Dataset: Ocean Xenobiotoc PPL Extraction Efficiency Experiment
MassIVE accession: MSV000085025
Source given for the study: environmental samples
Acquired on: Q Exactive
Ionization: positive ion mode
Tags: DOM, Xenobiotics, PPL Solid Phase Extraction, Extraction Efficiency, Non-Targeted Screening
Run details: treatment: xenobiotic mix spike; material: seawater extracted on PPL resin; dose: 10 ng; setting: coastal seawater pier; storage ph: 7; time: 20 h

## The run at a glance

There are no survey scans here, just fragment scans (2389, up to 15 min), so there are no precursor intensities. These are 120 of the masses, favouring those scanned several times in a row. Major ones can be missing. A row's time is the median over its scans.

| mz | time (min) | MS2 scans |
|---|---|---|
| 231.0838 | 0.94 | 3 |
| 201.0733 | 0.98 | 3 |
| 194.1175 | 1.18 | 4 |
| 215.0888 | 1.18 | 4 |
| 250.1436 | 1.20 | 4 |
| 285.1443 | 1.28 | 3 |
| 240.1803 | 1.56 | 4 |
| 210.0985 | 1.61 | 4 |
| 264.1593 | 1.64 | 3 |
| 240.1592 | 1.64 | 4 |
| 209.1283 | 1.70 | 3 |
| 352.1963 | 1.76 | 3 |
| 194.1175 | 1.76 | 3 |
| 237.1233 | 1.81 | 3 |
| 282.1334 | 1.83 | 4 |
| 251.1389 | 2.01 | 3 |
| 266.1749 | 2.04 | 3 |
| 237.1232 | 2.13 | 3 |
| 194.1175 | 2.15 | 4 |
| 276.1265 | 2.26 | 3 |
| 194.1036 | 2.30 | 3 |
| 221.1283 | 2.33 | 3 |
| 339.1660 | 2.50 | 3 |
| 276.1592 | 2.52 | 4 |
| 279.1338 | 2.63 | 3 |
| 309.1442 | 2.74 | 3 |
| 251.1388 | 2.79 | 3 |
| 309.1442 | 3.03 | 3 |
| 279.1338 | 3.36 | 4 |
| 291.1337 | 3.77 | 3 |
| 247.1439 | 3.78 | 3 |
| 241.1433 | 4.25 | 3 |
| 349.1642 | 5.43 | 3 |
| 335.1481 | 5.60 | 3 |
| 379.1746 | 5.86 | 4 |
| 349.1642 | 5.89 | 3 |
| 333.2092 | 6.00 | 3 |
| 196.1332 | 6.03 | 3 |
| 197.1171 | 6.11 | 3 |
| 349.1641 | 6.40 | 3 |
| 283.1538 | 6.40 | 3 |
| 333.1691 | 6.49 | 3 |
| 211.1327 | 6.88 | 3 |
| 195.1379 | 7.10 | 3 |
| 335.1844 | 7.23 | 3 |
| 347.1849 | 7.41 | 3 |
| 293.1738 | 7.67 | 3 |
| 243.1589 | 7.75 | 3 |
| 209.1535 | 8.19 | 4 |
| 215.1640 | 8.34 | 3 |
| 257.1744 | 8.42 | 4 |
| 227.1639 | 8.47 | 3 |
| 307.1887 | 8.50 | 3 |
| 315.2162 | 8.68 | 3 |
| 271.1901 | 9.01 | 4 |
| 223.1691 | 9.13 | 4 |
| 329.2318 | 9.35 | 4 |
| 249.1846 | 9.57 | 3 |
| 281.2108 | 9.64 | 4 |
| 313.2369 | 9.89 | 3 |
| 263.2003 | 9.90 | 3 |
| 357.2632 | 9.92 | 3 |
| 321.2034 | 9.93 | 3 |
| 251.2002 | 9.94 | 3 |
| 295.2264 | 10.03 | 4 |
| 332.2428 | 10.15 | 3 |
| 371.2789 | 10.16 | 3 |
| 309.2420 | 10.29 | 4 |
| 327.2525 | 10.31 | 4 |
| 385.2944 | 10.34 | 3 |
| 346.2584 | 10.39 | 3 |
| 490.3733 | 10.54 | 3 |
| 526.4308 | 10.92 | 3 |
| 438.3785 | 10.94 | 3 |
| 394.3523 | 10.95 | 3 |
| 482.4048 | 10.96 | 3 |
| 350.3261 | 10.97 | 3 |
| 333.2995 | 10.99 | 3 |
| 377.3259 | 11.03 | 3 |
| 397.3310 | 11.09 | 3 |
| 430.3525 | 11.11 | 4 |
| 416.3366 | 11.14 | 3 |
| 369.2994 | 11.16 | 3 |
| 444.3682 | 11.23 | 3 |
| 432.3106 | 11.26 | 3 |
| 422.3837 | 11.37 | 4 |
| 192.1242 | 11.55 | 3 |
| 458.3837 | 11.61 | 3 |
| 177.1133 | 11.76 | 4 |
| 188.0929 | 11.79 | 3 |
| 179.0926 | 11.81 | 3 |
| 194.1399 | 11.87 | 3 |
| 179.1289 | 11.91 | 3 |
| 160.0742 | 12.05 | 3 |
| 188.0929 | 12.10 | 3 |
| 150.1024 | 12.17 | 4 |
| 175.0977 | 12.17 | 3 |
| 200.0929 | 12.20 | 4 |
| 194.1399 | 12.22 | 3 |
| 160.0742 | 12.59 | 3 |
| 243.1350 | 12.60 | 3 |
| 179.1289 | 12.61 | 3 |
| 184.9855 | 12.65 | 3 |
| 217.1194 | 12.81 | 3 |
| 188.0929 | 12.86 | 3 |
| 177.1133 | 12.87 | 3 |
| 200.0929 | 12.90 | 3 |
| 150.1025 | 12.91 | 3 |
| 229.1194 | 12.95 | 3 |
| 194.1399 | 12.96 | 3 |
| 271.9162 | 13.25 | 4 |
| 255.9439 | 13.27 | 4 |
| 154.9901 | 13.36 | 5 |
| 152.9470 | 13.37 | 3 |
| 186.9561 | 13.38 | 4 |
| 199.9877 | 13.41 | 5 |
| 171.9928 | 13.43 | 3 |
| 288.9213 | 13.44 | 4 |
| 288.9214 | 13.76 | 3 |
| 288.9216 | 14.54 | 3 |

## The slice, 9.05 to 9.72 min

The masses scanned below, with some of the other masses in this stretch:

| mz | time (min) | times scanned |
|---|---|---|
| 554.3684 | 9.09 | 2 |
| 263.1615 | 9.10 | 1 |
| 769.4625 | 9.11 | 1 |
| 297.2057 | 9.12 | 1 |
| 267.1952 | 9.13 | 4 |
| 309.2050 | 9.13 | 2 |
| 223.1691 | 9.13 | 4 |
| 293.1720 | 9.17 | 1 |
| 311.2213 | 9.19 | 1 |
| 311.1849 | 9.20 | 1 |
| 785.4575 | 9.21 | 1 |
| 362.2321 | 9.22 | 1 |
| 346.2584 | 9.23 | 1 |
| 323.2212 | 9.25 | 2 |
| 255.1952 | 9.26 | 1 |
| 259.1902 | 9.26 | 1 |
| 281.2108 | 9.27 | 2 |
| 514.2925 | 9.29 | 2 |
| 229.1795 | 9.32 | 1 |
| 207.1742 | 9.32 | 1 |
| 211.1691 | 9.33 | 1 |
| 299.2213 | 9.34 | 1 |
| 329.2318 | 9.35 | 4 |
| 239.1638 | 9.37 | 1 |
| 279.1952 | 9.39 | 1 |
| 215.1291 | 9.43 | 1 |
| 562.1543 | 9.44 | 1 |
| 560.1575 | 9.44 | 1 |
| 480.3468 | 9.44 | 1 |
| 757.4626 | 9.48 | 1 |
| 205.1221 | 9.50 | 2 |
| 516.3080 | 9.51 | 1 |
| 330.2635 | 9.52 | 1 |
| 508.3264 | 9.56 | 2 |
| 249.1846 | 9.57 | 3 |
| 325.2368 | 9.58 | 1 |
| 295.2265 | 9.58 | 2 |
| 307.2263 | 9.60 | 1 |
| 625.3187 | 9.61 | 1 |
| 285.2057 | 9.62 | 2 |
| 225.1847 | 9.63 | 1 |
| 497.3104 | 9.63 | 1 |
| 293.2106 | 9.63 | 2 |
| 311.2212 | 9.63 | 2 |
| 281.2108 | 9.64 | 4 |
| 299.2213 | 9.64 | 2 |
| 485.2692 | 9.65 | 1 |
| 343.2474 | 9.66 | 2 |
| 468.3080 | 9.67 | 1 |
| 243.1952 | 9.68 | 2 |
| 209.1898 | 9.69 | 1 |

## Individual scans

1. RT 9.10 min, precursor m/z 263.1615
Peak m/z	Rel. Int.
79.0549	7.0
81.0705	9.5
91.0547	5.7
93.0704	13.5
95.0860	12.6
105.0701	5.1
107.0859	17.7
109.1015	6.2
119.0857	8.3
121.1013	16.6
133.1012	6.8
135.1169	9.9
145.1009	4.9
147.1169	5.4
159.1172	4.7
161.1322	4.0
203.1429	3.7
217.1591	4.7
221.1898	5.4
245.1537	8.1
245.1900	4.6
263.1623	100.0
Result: Ion formula C14H24NaO3+; adduct and structure open. This ion alone may not settle the call.
Peaks:
- 263.1623 = precursor
- 203.1429 = C14H19O+
- 161.1322 = C12H17+
- 159.1172 = C12H15+
- 147.1169 = C11H15+
- 145.1009 = C11H13+
- 135.1169 = C10H15+
- 119.0857 = C9H11+
- 109.1015 = C8H13+
- 107.0859 = C8H11+
- 105.0701 = C8H9+
- 95.0860 = C7H11+
- 93.0704 = C7H9+
- 91.0547 = C7H7+
- 81.0705 = C6H9+
- 79.0549 = C6H7+

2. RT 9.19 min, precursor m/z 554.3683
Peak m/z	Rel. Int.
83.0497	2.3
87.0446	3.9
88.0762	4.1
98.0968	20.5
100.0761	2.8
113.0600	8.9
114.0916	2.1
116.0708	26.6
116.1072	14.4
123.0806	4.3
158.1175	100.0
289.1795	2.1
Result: Ion formula C30H52NO8+; adduct and structure open.
Peaks:
- 158.1175 = C8H16NO2+
- 123.0806 = C8H11O+
- 116.1072 = C6H14NO+
- 116.0708 = C5H10NO2+
- 113.0600 = C6H9O2+
- 98.0968 = C6H12N+
- 88.0762 = C4H10NO+

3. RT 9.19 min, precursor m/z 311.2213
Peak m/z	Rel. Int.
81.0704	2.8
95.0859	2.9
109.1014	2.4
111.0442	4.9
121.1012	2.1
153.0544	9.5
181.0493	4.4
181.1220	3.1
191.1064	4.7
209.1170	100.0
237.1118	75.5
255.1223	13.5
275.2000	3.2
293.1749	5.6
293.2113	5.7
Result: Ion formula C18H31O4+; adduct and structure open. This ion alone may not settle the call.
Peaks:
- 293.2113 = C18H29O3+
- 209.1170 = C12H17O3+
- 153.0544 = C8H9O3+
- 111.0442 = C6H7O2+

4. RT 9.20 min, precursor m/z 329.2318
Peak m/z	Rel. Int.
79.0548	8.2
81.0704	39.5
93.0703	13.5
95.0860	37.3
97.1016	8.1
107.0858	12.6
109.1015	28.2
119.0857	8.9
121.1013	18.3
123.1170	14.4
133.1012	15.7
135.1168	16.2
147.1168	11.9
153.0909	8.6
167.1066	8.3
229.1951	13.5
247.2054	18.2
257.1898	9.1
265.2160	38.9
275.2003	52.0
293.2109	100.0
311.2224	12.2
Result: Ion formula C18H33O5+; adduct and structure open. Class: Fatty Acyls.
Peaks:
- 311.2224 = C18H31O4+
- 293.2109 = C18H29O3+
- 275.2003 = C18H27O2+
- 265.2160 = C17H29O2+
- 257.1898 = C18H25O+
- 247.2054 = C17H27O+
- 229.1951 = C17H25+
- 167.1066 = C10H15O2+
- 153.0909 = C9H13O2+
- 147.1168 = C11H15+
- 135.1168 = C10H15+
- 123.1170 = C9H15+
- 119.0857 = C9H11+
- 109.1015 = C8H13+
- 107.0858 = C8H11+
- 97.1016 = C7H13+
- 95.0860 = C7H11+
- 93.0703 = C7H9+
- 81.0704 = C6H9+
- 79.0548 = C6H7+

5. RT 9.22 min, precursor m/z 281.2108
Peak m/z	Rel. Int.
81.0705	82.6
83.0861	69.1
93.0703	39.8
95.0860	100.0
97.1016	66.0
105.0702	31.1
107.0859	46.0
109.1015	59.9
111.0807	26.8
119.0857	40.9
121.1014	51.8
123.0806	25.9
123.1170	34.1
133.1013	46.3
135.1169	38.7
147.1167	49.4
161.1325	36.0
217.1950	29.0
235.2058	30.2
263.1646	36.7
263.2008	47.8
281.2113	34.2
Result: Ion formula C17H29O3+; adduct and structure open.
Peaks:
- 281.2113 = precursor
- 263.2008 = C17H27O2+
- 235.2058 = C16H27O+
- 217.1950 = C16H25+
- 161.1325 = C12H17+
- 147.1167 = C11H15+
- 135.1169 = C10H15+
- 123.1170 = C9H15+
- 123.0806 = C8H11O+
- 119.0857 = C9H11+
- 111.0807 = C7H11O+
- 109.1015 = C8H13+
- 107.0859 = C8H11+
- 105.0702 = C8H9+
- 97.1016 = C7H13+
- 95.0860 = C7H11+
- 93.0703 = C7H9+
- 83.0861 = C6H11+
- 81.0705 = C6H9+

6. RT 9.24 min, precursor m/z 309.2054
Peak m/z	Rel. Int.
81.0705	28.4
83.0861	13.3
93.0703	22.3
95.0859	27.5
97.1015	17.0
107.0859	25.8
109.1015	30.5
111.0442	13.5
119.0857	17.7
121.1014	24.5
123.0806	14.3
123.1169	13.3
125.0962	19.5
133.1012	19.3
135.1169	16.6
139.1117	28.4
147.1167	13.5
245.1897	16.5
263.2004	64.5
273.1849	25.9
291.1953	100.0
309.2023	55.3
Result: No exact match. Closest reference: FA 18:2;O3 ([M+H-2H2O]+ 293.2111), shifted by +15.9949 (+O). 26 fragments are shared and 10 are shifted. That gives C18H29O4+. Most simply an extra oxygen (hydroxylated or oxidized form), position undetermined. Treat the relationship as a lead only.
Peaks:
- 291.1953 = C18H27O3+
- 273.1849 = C18H25O2+
- 263.2004 = C17H27O2+
- 245.1897 = C17H25O+
- 147.1167 = C11H15+
- 139.1117 = C9H15O+
- 135.1169 = C10H15+
- 125.0962 = C8H13O+
- 123.1169 = C9H15+
- 123.0806 = C8H11O+
- 119.0857 = C9H11+
- 111.0442 = C6H7O2+
- 109.1015 = C8H13+
- 107.0859 = C8H11+
- 97.1015 = C7H13+
- 95.0859 = C7H11+
- 93.0703 = C7H9+
- 83.0861 = C6H11+
- 81.0705 = C6H9+

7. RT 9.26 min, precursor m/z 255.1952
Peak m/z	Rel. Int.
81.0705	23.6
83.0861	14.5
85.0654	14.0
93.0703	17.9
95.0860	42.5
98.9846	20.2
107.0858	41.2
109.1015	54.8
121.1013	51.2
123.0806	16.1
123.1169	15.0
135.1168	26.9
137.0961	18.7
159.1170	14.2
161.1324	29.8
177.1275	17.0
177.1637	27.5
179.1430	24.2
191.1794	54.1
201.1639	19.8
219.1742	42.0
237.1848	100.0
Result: Ion formula C15H27O3+; adduct and structure open.
Peaks:
- 237.1848 = C15H25O2+
- 219.1742 = C15H23O+
- 201.1639 = C15H21+
- 191.1794 = C14H23+
- 179.1430 = C12H19O+
- 177.1637 = C13H21+
- 177.1275 = C12H17O+
- 161.1324 = C12H17+
- 159.1170 = C12H15+
- 137.0961 = C9H13O+
- 135.1168 = C10H15+
- 123.1169 = C9H15+
- 123.0806 = C8H11O+
- 109.1015 = C8H13+
- 107.0858 = C8H11+
- 95.0860 = C7H11+
- 93.0703 = C7H9+
- 85.0654 = C5H9O+
- 83.0861 = C6H11+
- 81.0705 = C6H9+

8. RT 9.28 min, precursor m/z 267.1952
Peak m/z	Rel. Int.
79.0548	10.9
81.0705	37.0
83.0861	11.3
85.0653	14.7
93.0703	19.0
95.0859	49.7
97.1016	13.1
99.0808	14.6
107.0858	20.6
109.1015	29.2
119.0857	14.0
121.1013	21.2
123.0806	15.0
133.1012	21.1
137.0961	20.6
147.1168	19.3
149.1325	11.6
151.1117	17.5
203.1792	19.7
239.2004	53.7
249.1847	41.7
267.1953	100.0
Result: Ion formula C16H27O3+; adduct and structure open.
Peaks:
- 267.1953 = precursor
- 249.1847 = C16H25O2+
- 239.2004 = C15H27O2+
- 203.1792 = C15H23+
- 151.1117 = C10H15O+
- 149.1325 = C11H17+
- 147.1168 = C11H15+
- 137.0961 = C9H13O+
- 123.0806 = C8H11O+
- 119.0857 = C9H11+
- 109.1015 = C8H13+
- 107.0858 = C8H11+
- 99.0808 = C6H11O+
- 97.1016 = C7H13+
- 95.0859 = C7H11+
- 93.0703 = C7H9+
- 85.0653 = C5H9O+
- 83.0861 = C6H11+
- 81.0705 = C6H9+
- 79.0548 = C6H7+

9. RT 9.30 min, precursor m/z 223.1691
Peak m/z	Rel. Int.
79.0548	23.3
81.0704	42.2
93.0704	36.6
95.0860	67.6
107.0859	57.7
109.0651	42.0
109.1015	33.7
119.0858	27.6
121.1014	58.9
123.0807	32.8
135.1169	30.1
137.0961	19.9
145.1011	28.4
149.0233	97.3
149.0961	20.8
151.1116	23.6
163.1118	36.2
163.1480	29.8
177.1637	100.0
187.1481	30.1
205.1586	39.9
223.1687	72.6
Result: Ion formula C14H23O2+; adduct and structure open.
Peaks:
- 223.1687 = precursor
- 205.1586 = C14H21O+
- 187.1481 = C14H19+
- 177.1637 = C13H21+
- 163.1480 = C12H19+
- 163.1118 = C11H15O+
- 151.1116 = C10H15O+
- 149.0961 = C10H13O+
- 145.1011 = C11H13+
- 137.0961 = C9H13O+
- 135.1169 = C10H15+
- 123.0807 = C8H11O+
- 119.0858 = C9H11+
- 109.1015 = C8H13+
- 109.0651 = C7H9O+
- 107.0859 = C8H11+
- 95.0860 = C7H11+
- 93.0704 = C7H9+
- 81.0704 = C6H9+
- 79.0548 = C6H7+

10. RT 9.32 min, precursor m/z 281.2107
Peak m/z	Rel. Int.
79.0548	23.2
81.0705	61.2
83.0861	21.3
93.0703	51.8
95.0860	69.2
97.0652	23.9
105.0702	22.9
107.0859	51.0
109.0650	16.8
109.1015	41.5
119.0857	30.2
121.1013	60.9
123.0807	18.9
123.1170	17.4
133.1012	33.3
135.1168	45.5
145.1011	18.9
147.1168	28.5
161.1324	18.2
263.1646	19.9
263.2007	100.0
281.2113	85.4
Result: Ion formula C17H29O3+; adduct and structure open.
Peaks:
- 281.2113 = precursor
- 263.2007 = C17H27O2+
- 161.1324 = C12H17+
- 147.1168 = C11H15+
- 145.1011 = C11H13+
- 135.1168 = C10H15+
- 123.1170 = C9H15+
- 123.0807 = C8H11O+
- 119.0857 = C9H11+
- 109.1015 = C8H13+
- 109.0650 = C7H9O+
- 107.0859 = C8H11+
- 105.0702 = C8H9+
- 97.0652 = C6H9O+
- 95.0860 = C7H11+
- 93.0703 = C7H9+
- 83.0861 = C6H11+
- 81.0705 = C6H9+
- 79.0548 = C6H7+

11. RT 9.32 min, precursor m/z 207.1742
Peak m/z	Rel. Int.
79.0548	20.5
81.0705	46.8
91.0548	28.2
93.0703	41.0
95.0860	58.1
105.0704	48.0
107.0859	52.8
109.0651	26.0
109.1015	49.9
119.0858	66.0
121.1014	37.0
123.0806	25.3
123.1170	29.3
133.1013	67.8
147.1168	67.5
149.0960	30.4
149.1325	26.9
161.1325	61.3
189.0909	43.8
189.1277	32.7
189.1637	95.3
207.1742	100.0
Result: Ion formula C14H23O+; adduct and structure open.
Peaks:
- 207.1742 = precursor
- 189.1637 = C14H21+
- 161.1325 = C12H17+
- 149.1325 = C11H17+
- 149.0960 = C10H13O+
- 147.1168 = C11H15+
- 123.1170 = C9H15+
- 123.0806 = C8H11O+
- 119.0858 = C9H11+
- 109.1015 = C8H13+
- 109.0651 = C7H9O+
- 107.0859 = C8H11+
- 105.0704 = C8H9+
- 95.0860 = C7H11+
- 93.0703 = C7H9+
- 91.0548 = C7H7+
- 81.0705 = C6H9+
- 79.0548 = C6H7+

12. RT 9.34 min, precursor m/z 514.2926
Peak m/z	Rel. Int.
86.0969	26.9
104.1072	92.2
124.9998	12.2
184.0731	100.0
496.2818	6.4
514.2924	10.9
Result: LPC 18:5, C26H44NO7P, [M+H]+; lysophosphatidylcholine by its class-specific fragments.
Peaks:
- 514.2924 = precursor
- 496.2818 = C26H43NO6P+
- 184.0731 = C5H15NO4P+
- 124.9998 = C2H6O4P+
- 104.1072 = C5H14NO+
- 86.0969 = C5H12N+

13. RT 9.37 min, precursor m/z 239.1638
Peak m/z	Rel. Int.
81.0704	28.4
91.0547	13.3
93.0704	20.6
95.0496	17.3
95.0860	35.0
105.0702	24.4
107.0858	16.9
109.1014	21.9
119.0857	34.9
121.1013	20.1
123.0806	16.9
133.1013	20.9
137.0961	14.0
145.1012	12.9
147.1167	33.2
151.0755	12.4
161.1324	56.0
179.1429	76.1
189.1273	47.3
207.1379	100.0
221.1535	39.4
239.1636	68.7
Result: Ion formula C14H23O3+; adduct and structure open.
Peaks:
- 239.1636 = precursor
- 221.1535 = C14H21O2+
- 207.1379 = C13H19O2+
- 189.1273 = C13H17O+
- 179.1429 = C12H19O+
- 161.1324 = C12H17+
- 151.0755 = C9H11O2+
- 147.1167 = C11H15+
- 145.1012 = C11H13+
- 137.0961 = C9H13O+
- 123.0806 = C8H11O+
- 119.0857 = C9H11+
- 109.1014 = C8H13+
- 107.0858 = C8H11+
- 105.0702 = C8H9+
- 95.0860 = C7H11+
- 95.0496 = C6H7O+
- 93.0704 = C7H9+
- 91.0547 = C7H7+
- 81.0704 = C6H9+

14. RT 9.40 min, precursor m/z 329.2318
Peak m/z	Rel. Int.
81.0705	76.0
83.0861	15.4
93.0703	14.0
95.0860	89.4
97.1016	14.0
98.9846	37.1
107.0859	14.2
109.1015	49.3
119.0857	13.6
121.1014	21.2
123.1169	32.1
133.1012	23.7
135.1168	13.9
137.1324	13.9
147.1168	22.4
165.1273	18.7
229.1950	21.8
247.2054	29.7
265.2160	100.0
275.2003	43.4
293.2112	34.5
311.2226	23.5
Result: Level 3: related to the [M+H]+ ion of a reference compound, O=C(O)CCCCCCCCCCC(=O)CCCCC(=O)O, with +CH2 (+14.0157 Da). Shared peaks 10, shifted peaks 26. That gives C18H32O5 ([M+H]+). Probably one more CH2 (methylated form or homolog); the site is not known. The scaffold is a hypothesis.
Peaks:
- 311.2226 = C18H31O4+
- 293.2112 = C18H29O3+
- 275.2003 = C18H27O2+
- 265.2160 = C17H29O2+
- 247.2054 = C17H27O+
- 229.1950 = C17H25+
- 165.1273 = C11H17O+
- 147.1168 = C11H15+
- 137.1324 = C10H17+
- 135.1168 = C10H15+
- 123.1169 = C9H15+
- 119.0857 = C9H11+
- 109.1015 = C8H13+
- 107.0859 = C8H11+
- 97.1016 = C7H13+
- 95.0860 = C7H11+
- 93.0703 = C7H9+
- 83.0861 = C6H11+
- 81.0705 = C6H9+

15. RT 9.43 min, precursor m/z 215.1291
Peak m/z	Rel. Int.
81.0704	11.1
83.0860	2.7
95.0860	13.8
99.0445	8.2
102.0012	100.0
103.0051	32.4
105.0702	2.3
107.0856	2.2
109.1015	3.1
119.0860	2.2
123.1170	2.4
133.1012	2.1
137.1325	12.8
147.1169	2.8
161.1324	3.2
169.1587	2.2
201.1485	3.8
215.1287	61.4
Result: Likely Octhilinone, CCCCCCCCn1sccc1=O (C11H19NOS, [M+H]+). What was isolated is the M+1 isotope of that ion.

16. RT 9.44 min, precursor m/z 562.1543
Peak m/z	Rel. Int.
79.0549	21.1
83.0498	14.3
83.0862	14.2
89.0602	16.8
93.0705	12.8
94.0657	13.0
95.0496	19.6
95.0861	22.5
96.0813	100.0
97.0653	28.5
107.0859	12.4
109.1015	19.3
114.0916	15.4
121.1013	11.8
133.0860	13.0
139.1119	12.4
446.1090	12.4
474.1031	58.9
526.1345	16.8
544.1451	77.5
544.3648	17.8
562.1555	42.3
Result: Losses from the precursor: H2O to 544.1451, 2 H2O to 526.1345. Formula candidates: C26H28NO13+ 0.85. Under C26H28NO13+: peaks explained: 544.1451 C26H26NO12+, 526.1345 C26H24NO11+, 474.1031 C22H20NO11+, 446.1090 C21H20NO10+, 139.1119 C9H15O+, 114.0916 C6H12NO+, 109.1015 C8H13+, 107.0859 C8H11+, 97.0653 C6H9O+, 96.0813 C6H10N+, 95.0861 C7H11+, 95.0496 C6H7O+, 94.0657 C6H8N+, 93.0705 C7H9+, 89.0602 C4H9O2+, 83.0862 C6H11+, 83.0498 C5H7O+, 79.0549 C6H7+. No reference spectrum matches.

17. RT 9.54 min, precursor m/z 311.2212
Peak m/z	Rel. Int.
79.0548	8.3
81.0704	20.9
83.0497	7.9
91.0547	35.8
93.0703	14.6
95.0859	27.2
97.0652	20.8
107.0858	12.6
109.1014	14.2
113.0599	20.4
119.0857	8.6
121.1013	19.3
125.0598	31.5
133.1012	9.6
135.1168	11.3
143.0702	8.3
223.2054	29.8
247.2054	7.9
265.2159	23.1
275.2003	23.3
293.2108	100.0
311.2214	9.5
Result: Ion formula C18H31O4+; adduct and structure open.
Peaks:
- 311.2214 = precursor
- 293.2108 = C18H29O3+
- 275.2003 = C18H27O2+
- 265.2159 = C17H29O2+
- 247.2054 = C17H27O+
- 223.2054 = C15H27O+
- 143.0702 = C7H11O3+
- 135.1168 = C10H15+
- 125.0598 = C7H9O2+
- 119.0857 = C9H11+
- 113.0599 = C6H9O2+
- 109.1014 = C8H13+
- 107.0858 = C8H11+
- 97.0652 = C6H9O+
- 95.0859 = C7H11+
- 93.0703 = C7H9+
- 91.0547 = C7H7+
- 83.0497 = C5H7O+
- 81.0704 = C6H9+
- 79.0548 = C6H7+

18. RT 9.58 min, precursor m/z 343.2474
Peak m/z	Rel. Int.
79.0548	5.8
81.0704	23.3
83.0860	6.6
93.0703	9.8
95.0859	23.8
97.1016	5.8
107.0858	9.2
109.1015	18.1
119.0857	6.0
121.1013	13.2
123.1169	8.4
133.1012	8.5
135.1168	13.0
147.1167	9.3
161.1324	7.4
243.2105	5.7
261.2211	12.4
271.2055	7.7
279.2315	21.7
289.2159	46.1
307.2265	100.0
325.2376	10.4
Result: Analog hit: 8-hydroxy-8-(3-octyloxiran-2-yl)octanoic acid | CCCCCCCCC1OC1C(O)CCCCCCC(=O)O | [M+H]+ | delta +27.9949 | +CO. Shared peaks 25, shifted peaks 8. Likely C19H34O5, observed as [M+H]+. Treat the relationship as a lead only.
Peaks:
- 307.2265 = C19H31O3+
- 289.2159 = C19H29O2+
- 279.2315 = C18H31O2+
- 271.2055 = C19H27O+
- 261.2211 = C18H29O+
- 243.2105 = C18H27+
- 161.1324 = C12H17+
- 147.1167 = C11H15+
- 135.1168 = C10H15+
- 123.1169 = C9H15+
- 119.0857 = C9H11+
- 109.1015 = C8H13+
- 107.0858 = C8H11+
- 97.1016 = C7H13+
- 95.0859 = C7H11+
- 93.0703 = C7H9+
- 83.0860 = C6H11+
- 81.0704 = C6H9+
- 79.0548 = C6H7+

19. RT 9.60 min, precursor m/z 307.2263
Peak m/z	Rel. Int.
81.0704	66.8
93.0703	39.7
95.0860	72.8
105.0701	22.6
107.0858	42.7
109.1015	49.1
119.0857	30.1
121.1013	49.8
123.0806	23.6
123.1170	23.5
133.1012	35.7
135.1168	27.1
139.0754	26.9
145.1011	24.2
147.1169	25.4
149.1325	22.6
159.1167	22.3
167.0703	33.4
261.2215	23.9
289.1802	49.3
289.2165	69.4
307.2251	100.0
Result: Comes out with scan 18, and together they fit one molecule, C19H34O5, as [M+H]+ there and [M+H-2H2O]+ here. That would make the ion C19H31O3+.
Peaks:
- 307.2251 = precursor
- 289.2165 = C19H29O2+
- 261.2215 = C18H29O+
- 167.0703 = C9H11O3+
- 159.1167 = C12H15+
- 149.1325 = C11H17+
- 147.1169 = C11H15+
- 145.1011 = C11H13+
- 139.0754 = C8H11O2+
- 135.1168 = C10H15+
- 123.1170 = C9H15+
- 123.0806 = C8H11O+
- 119.0857 = C9H11+
- 109.1015 = C8H13+
- 107.0858 = C8H11+
- 105.0701 = C8H9+
- 95.0860 = C7H11+
- 93.0703 = C7H9+
- 81.0704 = C6H9+

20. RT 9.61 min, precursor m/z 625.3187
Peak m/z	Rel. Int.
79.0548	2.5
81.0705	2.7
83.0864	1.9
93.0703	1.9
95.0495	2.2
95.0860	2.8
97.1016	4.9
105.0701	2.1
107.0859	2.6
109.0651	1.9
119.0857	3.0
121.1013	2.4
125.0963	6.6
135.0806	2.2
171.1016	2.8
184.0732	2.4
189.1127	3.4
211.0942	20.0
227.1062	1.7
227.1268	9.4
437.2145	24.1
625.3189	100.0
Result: Tentative composition C30H50NaO12+.
Peaks:
- 625.3189 = precursor
- 437.2145 = C21H34NaO8+
- 227.1268 = C10H20NaO4+
- 227.1062 = C15H15O2+
- 211.0942 = C9H16NaO4+
- 189.1127 = C9H17O4+
- 171.1016 = C9H15O3+
- 135.0806 = C9H11O+
- 125.0963 = C8H13O+
- 119.0857 = C9H11+
- 109.0651 = C7H9O+
- 107.0859 = C8H11+
- 105.0701 = C8H9+
- 97.1016 = C7H13+
- 95.0860 = C7H11+
- 95.0495 = C6H7O+
- 93.0703 = C7H9+
- 83.0864 = C6H11+
- 81.0705 = C6H9+
- 79.0548 = C6H7+

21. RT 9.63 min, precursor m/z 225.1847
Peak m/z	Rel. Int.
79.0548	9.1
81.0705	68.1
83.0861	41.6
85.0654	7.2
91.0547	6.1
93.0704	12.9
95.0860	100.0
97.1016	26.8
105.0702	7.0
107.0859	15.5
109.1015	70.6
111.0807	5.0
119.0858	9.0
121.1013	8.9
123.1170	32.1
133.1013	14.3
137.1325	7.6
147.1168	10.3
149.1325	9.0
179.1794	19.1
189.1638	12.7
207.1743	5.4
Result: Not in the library, but it fragments like FA 20:2 offset by -84.0939 = -C6H12. (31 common, 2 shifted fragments) Likely C14H24O2, observed as [M+H]+. Probably C6H12 fewer (shorter chain); the site is not known.
Peaks:
- 207.1743 = C14H23O+
- 189.1638 = C14H21+
- 149.1325 = C11H17+
- 147.1168 = C11H15+
- 137.1325 = C10H17+
- 123.1170 = C9H15+
- 119.0858 = C9H11+
- 111.0807 = C7H11O+
- 109.1015 = C8H13+
- 107.0859 = C8H11+
- 105.0702 = C8H9+
- 97.1016 = C7H13+
- 95.0860 = C7H11+
- 93.0704 = C7H9+
- 91.0547 = C7H7+
- 85.0654 = C5H9O+
- 83.0861 = C6H11+
- 81.0705 = C6H9+
- 79.0548 = C6H7+

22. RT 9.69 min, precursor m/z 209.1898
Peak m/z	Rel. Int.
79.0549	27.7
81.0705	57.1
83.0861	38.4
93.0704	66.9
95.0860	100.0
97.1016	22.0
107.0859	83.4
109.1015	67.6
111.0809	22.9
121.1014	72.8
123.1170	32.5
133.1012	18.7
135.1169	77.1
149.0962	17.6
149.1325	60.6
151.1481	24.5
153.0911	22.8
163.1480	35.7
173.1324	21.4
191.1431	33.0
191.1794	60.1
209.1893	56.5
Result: Ion formula C14H25O+; adduct and structure open.
Peaks:
- 209.1893 = precursor
- 191.1794 = C14H23+
- 163.1480 = C12H19+
- 151.1481 = C11H19+
- 149.1325 = C11H17+
- 135.1169 = C10H15+
- 123.1170 = C9H15+
- 111.0809 = C7H11O+
- 109.1015 = C8H13+
- 107.0859 = C8H11+
- 97.1016 = C7H13+
- 95.0860 = C7H11+
- 93.0704 = C7H9+
- 83.0861 = C6H11+
- 81.0705 = C6H9+
- 79.0549 = C6H7+

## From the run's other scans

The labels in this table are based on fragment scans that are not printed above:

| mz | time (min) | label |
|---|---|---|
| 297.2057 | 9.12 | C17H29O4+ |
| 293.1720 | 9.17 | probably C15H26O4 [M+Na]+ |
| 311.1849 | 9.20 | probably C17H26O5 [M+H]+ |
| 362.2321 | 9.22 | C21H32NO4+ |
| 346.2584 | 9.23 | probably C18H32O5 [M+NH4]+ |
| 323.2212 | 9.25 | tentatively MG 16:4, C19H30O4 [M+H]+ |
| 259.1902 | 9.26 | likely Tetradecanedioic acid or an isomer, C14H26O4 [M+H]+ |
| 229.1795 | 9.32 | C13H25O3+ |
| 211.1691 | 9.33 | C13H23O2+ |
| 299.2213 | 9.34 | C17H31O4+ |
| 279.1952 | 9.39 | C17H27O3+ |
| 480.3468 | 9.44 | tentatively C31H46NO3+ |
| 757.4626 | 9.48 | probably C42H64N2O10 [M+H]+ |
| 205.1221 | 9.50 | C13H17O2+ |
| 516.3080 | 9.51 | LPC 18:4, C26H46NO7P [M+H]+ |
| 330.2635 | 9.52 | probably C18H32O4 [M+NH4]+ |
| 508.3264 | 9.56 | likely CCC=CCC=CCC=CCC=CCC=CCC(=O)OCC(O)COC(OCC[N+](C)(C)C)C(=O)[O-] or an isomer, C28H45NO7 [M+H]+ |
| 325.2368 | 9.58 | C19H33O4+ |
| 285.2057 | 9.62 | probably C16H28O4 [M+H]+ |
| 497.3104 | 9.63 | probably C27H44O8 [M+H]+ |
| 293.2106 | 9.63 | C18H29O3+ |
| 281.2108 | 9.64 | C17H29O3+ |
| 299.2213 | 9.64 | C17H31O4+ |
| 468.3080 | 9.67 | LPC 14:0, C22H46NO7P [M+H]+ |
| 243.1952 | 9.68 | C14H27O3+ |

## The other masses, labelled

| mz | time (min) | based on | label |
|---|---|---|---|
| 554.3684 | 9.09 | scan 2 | C30H52NO8+ |
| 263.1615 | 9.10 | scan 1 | probably C14H24NaO3+ |
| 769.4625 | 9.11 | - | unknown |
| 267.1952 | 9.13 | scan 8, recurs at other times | C16H27O3+ (perhaps background, or a peak's tail) |
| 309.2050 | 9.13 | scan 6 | C18H29O4+ |
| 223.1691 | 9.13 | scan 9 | C14H23O2+ |
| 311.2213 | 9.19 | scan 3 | probably C18H31O4+ |
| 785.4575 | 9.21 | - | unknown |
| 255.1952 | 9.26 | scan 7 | C15H27O3+ |
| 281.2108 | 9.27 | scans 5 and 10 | C17H29O3+ |
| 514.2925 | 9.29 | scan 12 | LPC 18:5, C26H44NO7P [M+H]+ |
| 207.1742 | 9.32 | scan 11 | C14H23O+ |
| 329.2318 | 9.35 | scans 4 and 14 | probably C18H32O5 [M+H]+ |
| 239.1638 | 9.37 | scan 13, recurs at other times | C14H23O3+ (perhaps background, or a peak's tail) |
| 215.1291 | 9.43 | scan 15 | perhaps an isotope peak of C11H20NOS+ |
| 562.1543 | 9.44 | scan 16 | unknown |
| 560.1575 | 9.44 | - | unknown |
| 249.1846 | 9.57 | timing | probably [M+H-2H2O]+ of the molecule that gives 285.2057 (C16H28O4) |
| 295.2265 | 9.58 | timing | probably [M+H-H2O]+ of the molecule that gives 330.2635 (C18H32O4) |
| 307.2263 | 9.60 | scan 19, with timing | probably [M+H-2H2O]+ of the molecule that gives 343.2474 (C19H34O5) |
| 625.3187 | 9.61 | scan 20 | tentatively C30H50NaO12+ |
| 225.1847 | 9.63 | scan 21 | probably C14H24O2 [M+H]+ |
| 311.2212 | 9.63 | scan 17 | C18H31O4+ |
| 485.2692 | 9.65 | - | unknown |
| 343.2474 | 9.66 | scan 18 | probably C19H34O5 [M+H]+ |
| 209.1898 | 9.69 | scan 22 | C14H25O+ |

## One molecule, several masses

- At 9.52 min, 2 masses probably come from one molecule, C18H32O4: 330.2635 [M+NH4]+ and 295.2265 [M+H-H2O]+.
- At 9.62 min, 2 masses probably come from one molecule, C16H28O4: 285.2057 [M+H]+ and 249.1846 [M+H-2H2O]+.
- At 9.66 min, 2 masses probably come from one molecule, C19H34O5: 343.2474 [M+H]+ and 307.2263 [M+H-2H2O]+.